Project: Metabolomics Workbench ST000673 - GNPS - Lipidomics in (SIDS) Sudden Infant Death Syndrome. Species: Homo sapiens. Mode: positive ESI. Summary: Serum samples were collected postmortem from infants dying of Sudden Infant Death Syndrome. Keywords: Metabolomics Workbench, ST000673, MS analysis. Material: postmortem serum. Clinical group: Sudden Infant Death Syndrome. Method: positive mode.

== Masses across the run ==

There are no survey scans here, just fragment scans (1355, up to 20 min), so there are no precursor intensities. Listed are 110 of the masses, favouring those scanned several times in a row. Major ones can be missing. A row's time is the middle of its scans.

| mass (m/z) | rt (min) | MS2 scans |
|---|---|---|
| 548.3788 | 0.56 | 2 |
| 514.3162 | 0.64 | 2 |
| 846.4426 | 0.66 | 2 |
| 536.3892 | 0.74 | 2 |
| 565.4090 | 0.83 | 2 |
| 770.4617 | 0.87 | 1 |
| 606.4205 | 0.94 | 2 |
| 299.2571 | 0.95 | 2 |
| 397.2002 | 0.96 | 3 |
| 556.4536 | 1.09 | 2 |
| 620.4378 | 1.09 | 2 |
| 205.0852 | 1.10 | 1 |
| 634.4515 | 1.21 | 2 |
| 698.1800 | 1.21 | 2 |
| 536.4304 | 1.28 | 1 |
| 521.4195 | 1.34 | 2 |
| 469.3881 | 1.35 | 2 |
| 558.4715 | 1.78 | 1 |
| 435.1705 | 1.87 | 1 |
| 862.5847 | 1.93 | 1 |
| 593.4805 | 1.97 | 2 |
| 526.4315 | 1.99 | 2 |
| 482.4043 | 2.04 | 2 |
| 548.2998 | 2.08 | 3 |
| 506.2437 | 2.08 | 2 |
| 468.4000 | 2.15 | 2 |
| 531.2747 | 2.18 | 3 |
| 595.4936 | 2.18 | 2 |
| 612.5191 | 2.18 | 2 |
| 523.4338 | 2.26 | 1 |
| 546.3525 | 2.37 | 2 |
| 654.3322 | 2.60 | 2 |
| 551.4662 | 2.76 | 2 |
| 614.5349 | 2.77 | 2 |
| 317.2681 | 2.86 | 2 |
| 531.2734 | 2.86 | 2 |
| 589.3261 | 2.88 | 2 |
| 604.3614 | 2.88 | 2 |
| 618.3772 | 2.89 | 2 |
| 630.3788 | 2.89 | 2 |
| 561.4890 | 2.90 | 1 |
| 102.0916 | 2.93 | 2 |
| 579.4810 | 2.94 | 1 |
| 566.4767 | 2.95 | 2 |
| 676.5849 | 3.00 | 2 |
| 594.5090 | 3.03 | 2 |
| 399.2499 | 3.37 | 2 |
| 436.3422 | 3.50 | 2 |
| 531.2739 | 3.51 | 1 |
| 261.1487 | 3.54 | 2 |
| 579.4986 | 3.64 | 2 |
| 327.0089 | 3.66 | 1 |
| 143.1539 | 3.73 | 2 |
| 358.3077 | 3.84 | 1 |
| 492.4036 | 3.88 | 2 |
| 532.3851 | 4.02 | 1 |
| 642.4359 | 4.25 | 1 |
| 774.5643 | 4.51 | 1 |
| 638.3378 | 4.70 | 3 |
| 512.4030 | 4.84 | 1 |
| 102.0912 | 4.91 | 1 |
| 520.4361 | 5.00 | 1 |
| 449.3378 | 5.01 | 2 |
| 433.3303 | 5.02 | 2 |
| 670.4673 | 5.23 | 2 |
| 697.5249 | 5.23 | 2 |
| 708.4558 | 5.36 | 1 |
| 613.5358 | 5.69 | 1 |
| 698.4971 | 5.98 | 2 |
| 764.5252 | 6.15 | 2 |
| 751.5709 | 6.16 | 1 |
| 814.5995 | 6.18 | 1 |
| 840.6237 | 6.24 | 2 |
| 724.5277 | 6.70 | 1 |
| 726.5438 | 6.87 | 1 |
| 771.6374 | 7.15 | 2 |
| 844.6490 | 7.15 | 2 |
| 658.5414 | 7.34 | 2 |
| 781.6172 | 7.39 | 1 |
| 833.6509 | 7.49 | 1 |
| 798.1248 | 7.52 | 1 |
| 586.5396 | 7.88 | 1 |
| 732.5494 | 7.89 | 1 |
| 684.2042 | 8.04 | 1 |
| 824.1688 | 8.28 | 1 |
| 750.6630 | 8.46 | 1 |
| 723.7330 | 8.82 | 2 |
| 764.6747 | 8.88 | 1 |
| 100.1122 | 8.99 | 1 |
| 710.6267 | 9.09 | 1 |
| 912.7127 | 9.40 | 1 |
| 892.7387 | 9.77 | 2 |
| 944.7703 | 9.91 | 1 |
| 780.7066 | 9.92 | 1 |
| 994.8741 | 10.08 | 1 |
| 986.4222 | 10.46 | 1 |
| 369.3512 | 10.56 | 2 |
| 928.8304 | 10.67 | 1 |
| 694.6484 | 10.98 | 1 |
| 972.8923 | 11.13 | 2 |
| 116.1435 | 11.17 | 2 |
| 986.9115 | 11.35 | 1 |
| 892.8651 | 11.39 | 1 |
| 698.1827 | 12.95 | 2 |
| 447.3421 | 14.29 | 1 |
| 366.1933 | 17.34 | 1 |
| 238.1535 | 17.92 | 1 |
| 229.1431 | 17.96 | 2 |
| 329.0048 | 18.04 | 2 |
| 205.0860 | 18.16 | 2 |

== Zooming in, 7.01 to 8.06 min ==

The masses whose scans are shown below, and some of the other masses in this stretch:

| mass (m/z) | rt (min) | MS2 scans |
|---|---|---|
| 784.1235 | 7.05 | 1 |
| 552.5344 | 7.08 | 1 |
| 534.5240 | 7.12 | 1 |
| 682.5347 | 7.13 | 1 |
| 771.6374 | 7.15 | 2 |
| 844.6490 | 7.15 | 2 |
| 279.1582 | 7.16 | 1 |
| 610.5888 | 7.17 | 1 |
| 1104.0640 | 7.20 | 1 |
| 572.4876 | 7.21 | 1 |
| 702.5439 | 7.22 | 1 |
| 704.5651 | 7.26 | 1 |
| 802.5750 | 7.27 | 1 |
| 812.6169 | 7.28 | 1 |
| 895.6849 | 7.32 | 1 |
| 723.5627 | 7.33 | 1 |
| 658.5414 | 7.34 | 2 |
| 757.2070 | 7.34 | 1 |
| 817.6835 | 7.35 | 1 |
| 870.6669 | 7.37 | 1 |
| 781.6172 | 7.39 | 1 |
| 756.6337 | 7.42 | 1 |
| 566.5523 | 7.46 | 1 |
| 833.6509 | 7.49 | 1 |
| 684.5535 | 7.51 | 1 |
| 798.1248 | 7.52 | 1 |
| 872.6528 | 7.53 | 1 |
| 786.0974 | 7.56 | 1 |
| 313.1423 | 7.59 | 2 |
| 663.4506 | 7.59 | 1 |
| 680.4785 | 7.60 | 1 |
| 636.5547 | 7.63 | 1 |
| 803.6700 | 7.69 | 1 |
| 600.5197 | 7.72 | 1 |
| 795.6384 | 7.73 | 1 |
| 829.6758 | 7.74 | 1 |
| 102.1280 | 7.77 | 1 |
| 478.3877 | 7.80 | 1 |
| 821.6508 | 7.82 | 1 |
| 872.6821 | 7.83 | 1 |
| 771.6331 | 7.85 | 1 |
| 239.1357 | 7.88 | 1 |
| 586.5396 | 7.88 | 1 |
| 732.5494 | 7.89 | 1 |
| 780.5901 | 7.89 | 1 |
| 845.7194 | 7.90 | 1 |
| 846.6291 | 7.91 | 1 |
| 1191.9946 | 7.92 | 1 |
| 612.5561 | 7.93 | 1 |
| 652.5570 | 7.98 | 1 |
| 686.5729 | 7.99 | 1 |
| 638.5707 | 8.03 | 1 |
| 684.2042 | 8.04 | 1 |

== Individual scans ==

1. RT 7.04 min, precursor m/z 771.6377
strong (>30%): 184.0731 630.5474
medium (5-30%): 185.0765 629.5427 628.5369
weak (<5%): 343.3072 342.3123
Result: Fragments are those of a sphingomyelin. Mass fits SM 39:2;O2, C44H87N2O6P, as [M+H]+.
Fragment ions: 184.0731: C5H15NO4P+

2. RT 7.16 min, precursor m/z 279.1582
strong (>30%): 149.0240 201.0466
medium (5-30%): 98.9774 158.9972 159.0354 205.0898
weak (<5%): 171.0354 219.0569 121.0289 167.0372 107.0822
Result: Likely calcium adduct ion: CaC10H27N2O4+.

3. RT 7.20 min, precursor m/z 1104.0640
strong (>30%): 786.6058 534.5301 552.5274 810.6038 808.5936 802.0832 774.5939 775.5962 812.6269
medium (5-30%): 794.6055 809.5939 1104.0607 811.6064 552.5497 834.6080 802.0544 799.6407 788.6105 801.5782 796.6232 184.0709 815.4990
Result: Tentative composition C70H139N2O6+. A better scan would help confirm this. Some main peaks are unassigned, so the spectrum may be mixed.

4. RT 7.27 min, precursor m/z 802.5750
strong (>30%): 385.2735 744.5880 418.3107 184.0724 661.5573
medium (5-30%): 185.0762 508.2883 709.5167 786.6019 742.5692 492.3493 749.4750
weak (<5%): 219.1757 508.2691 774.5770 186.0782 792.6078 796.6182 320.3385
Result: Tentative composition C47H81NO7P+.
Fragment ions: 219.1757: C15H23O+; 492.3493: C32H46NO3+; 661.5573: C45H73O3+; 709.5167: C41H74O7P+ loss of C6H7N

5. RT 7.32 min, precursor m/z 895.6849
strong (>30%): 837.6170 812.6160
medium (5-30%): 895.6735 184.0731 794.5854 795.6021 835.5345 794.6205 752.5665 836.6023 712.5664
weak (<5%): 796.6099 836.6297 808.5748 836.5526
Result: Tentative composition C49H97N2NaO8P+. This ion alone may not settle the call.

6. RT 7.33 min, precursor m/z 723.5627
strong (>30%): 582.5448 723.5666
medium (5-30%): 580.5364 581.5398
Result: Tentative formulas, best first: C38H80N2O8P+, score 0.09. Neutral losses: C2H8NO4P to 582.5448.

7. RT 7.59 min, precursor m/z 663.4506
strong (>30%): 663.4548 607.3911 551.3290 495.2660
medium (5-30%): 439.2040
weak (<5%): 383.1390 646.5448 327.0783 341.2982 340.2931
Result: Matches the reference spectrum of Tris(2,4-di-tert-butylphenyl)phosphate. Formula C42H63O4P, ion [M+H]+, structure P(=O)(Oc1ccc(C(C)(C)C)cc1C(C)(C)C)(Oc1ccc(C(C)(C)C)cc1C(C)(C)C)Oc1ccc(C(C)(C)C)cc1C(C)(C)C. A positional isomer or stereoisomer could give the same spectrum.
Fragment ions: 439.2040: C26H32O4P+; 495.2660: C30H40O4P+; 551.3290: C34H48O4P+; 607.3911: C38H56O4P+ loss of C4H8; 663.4548: C42H64O4P+ (precursor)

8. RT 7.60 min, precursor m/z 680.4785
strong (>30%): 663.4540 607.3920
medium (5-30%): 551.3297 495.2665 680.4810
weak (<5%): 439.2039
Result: Comes out with scan 7, and the two masses fit one molecule, C42H63O4P, as [M+H]+ there and [M+NH4]+ here. [M+NH4]+ of C42H63O4P; probably Tris(2,4-di-tert-butylphenyl)phosphate, CC(C)(C)c1ccc(OP(=O)(Oc2ccc(C(C)(C)C)cc2C(C)(C)C)Oc2ccc(C(C)(C)C)cc2C(C)(C)C)c(C(C)(C)C)c1 or a near isomer. Class: Organic phosphoric acids and derivatives.
Fragment ions: 495.2665: C30H40O4P+; 551.3297: C34H48O4P+; 607.3920: C38H56O4P+ loss of C4H11N; 663.4540: C42H64O4P+ loss of NH3; 680.4810: C42H67NO4P+ (precursor)
Candidates for C42H63O4P [M+NH4]+, with the chance of each: Tris(2,4-di-tert-butylphenyl)phosphate, CC(C)(C)c1ccc(OP(=O)(Oc2ccc(C(C)(C)C)cc2C(C)(C)C)Oc2ccc(C(C)(C)C)cc2C(C)(C)C)c(C(C)(C)C)c1: 0.49; tris(3,5-ditert-butylphenyl) phosphate, CC(C)(C)c1cc(OP(=O)(Oc2cc(C(C)(C)C)cc(C(C)(C)C)c2)Oc2cc(C(C)(C)C)cc(C(C)(C)C)c2)cc(C(C)(C)C)c1: 0.04; other: 0.47

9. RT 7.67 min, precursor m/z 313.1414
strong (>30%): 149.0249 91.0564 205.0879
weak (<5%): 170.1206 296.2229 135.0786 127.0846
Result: Tentative composition C19H21O4+. A better scan would help confirm this. Some main peaks are unassigned, so the spectrum may be mixed.

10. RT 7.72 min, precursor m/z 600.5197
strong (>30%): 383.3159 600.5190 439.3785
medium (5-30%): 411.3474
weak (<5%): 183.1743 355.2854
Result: triacylglycerol; TG 32:0; C35H66O6; [M+NH4]+.
Fragment ions: 383.3159: C23H43O4+; 411.3474: C25H47O4+; 439.3785: C27H51O4+; 600.5190: C35H70NO6+ (precursor)

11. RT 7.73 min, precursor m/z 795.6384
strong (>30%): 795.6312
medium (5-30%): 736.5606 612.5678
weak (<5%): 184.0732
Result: Likely formula C44H89N2O6P ([M+Na]+, ion C44H89N2NaO6P+). Class: Sphingolipids.
Fragment ions: 736.5606: C41H80NNaO6P+ loss of C3H9N; 795.6312: C44H89N2NaO6P+ (precursor)

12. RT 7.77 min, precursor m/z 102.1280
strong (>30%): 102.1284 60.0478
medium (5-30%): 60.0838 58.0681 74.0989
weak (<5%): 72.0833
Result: Tentative composition C6H16N+. Some main peaks are unassigned, so the spectrum may be mixed.

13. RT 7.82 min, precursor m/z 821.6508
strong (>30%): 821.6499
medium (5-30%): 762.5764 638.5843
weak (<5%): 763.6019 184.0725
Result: Probably SM 41:2;O2, C46H91N2O6P, as [M+Na]+.
Fragment ions: 638.5843: C41H77NNaO2+; 762.5764: C43H82NNaO6P+ loss of C3H9N; 763.6019: C44H85NaO6P+ loss of C2H6N2; 821.6499: C46H91N2NaO6P+ (precursor)

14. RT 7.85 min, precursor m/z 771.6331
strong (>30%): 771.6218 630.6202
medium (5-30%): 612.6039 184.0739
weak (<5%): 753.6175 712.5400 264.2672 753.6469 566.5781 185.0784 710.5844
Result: The ion is C44H88N2O6P+. Class: Organic phosphoric acids and derivatives.
Fragment ions: 184.0739: C5H15NO4P+; 630.6202: C42H80NO2+

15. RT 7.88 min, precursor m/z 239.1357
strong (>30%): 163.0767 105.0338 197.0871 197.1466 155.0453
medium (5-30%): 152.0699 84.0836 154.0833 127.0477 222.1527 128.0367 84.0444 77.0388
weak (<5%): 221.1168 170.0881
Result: Fragments with one fitting formula: 84.0444 C4H6NO+.

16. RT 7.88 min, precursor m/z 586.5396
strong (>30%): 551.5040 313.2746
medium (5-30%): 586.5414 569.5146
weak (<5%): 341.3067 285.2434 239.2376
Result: Fragments are those of a diacylglycerol. Mass fits DG 16:0_16:0, C35H68O5, as [M+NH4]+.
Fragment ions: 313.2746: C19H37O3+; 551.5040: C35H67O4+ loss of H2O + NH3; 569.5146: C35H69O5+ loss of NH3; 586.5414: C35H72NO5+ (precursor)

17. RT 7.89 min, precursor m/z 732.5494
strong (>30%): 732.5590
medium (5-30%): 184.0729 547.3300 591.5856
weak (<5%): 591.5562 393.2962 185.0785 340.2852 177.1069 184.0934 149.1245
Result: phosphatidylcholine; PC 32:1; C40H78NO8P; [M+H]+.
Fragment ions: 184.0729: C5H15NO4P+; 340.2852: C20H38NO3+; 732.5590: C40H79NO8P+ (precursor)

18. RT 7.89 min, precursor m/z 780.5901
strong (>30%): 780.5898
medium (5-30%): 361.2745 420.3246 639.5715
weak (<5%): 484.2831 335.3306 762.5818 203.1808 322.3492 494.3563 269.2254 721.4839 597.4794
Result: Likely formula C45H82NO7P ([M+H]+, ion C45H83NO7P+). Class: Glycerophospholipids.
Fragment ions: 203.1808: C15H23+; 322.3492: C22H44N+; 335.3306: C23H43O+; 361.2745: C23H37O3+; 484.2831: C25H43NO6P+; 639.5715: C43H75O3+; 762.5818: C45H81NO6P+ loss of H2O; 780.5898: C45H83NO7P+ (precursor)

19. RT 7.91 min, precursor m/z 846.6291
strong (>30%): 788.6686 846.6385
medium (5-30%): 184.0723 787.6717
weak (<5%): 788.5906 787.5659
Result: Tentative composition C48H90NNaO7P+. This ion alone may not settle the call. Some main peaks are unassigned, so the spectrum may be mixed.

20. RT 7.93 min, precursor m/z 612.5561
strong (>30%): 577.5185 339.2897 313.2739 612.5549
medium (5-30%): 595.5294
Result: Fragments are those of a diacylglycerol. Mass fits DG 16:0_18:1, C37H70O5, as [M+NH4]+. Chain lengths come from the fragments; sn-positions and double-bond positions are open.
Fragment ions: 313.2739: C19H37O3+; 339.2897: C21H39O3+; 577.5185: C37H69O4+ loss of H2O + NH3; 595.5294: C37H71O5+ loss of NH3; 612.5549: C37H74NO5+ (precursor)

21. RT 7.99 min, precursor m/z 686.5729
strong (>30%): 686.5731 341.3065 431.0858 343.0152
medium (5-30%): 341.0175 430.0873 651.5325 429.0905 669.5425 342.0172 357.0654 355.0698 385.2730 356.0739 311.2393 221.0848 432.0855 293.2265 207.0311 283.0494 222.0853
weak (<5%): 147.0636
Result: The ion is C43H76NO5+.

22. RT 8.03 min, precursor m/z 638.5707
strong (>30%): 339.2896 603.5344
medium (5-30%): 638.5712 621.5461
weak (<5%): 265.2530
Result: Lipid: DG 18:1_18:1 (C39H72O5, [M+NH4]+).
Fragment ions: 339.2896: C21H39O3+; 603.5344: C39H71O4+ loss of H2O + NH3; 621.5461: C39H73O5+ loss of NH3; 638.5712: C39H76NO5+ (precursor)

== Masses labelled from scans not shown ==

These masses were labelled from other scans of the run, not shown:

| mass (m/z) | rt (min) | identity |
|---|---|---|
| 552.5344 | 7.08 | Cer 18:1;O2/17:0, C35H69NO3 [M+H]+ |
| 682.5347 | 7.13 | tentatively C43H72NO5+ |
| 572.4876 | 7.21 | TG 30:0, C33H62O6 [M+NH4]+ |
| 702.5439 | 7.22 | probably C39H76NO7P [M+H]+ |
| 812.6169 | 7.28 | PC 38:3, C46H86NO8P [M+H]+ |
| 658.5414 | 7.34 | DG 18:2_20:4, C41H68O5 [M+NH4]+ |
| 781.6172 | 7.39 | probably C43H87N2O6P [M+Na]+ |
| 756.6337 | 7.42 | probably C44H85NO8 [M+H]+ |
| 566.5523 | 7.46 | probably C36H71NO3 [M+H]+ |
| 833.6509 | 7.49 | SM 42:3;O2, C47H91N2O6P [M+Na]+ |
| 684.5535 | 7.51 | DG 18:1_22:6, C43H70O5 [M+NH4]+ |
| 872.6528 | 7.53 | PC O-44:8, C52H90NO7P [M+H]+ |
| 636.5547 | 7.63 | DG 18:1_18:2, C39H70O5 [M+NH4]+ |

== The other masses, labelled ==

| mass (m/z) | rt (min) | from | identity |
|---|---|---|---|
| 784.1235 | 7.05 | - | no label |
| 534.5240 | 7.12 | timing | probably [M+H-H2O]+ of the molecule that gives 552.5344 (Cer 18:1;O2/17:0) |
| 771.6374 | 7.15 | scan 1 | SM 39:2;O2, C44H87N2O6P [M+H]+ |
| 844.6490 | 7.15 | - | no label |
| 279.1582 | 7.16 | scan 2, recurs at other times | probably a calcium adduct ion (perhaps background, or a peak's tail) |
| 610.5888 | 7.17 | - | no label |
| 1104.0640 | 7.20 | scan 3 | tentatively C70H139N2O6+ (the spectrum may be mixed) |
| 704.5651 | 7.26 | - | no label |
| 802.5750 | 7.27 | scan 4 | tentatively C47H81NO7P+ |
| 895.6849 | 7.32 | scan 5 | tentatively C49H97N2NaO8P+ |
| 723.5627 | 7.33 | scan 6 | no label |
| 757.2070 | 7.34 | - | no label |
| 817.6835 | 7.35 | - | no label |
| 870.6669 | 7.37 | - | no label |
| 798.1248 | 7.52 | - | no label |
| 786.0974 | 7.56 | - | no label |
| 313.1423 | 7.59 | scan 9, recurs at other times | tentatively C19H21O4+ (the spectrum may be mixed) (perhaps background, or a peak's tail) |
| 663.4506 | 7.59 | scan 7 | putatively Tris(2,4-di-tert-butylphenyl)phosphate, C42H63O4P [M+H]+, usually a lab contaminant |
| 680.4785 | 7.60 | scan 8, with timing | probably [M+NH4]+ of the molecule that gives 663.4506 (putatively Tris(2,4-di-tert-butylphenyl)phosphate), usually a lab contaminant |
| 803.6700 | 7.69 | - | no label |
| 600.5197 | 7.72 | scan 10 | TG 32:0, C35H66O6 [M+NH4]+ |
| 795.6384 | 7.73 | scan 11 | probably C44H89N2O6P [M+Na]+ |
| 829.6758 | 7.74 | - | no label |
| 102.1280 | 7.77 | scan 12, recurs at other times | tentatively C6H16N+ (the spectrum may be mixed) (perhaps background, or a peak's tail) |
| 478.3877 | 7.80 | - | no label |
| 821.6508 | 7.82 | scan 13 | likely SM 41:2;O2, C46H91N2O6P [M+Na]+ |
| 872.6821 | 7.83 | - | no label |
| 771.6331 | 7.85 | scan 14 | C44H88N2O6P+ |
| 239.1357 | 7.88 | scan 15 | no label |
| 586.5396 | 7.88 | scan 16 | DG 16:0_16:0, C35H68O5 [M+NH4]+ |
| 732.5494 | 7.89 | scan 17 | PC 32:1, C40H78NO8P [M+H]+ |
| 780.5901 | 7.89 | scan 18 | probably C45H82NO7P [M+H]+ |
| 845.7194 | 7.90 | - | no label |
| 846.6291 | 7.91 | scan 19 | tentatively C48H90NNaO7P+ (the spectrum may be mixed) |
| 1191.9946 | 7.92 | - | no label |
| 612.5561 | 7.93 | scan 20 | DG 16:0_18:1, C37H70O5 [M+NH4]+ |
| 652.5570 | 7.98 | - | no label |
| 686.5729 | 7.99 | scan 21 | probably C43H76NO5+ |
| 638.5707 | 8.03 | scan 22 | DG 18:1_18:1, C39H72O5 [M+NH4]+ |
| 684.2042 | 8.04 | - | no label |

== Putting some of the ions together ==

- At 7.08 min, 2 masses probably come from one molecule, Cer 18:1;O2/17:0 (C35H69NO3): 552.5344 [M+H]+ and 534.5240 [M+H-H2O]+.
- At 7.59 min, 2 masses probably come from one molecule, putatively Tris(2,4-di-tert-butylphenyl)phosphate (C42H63O4P), usually a lab contaminant: 663.4506 [M+H]+ and 680.4785 [M+NH4]+.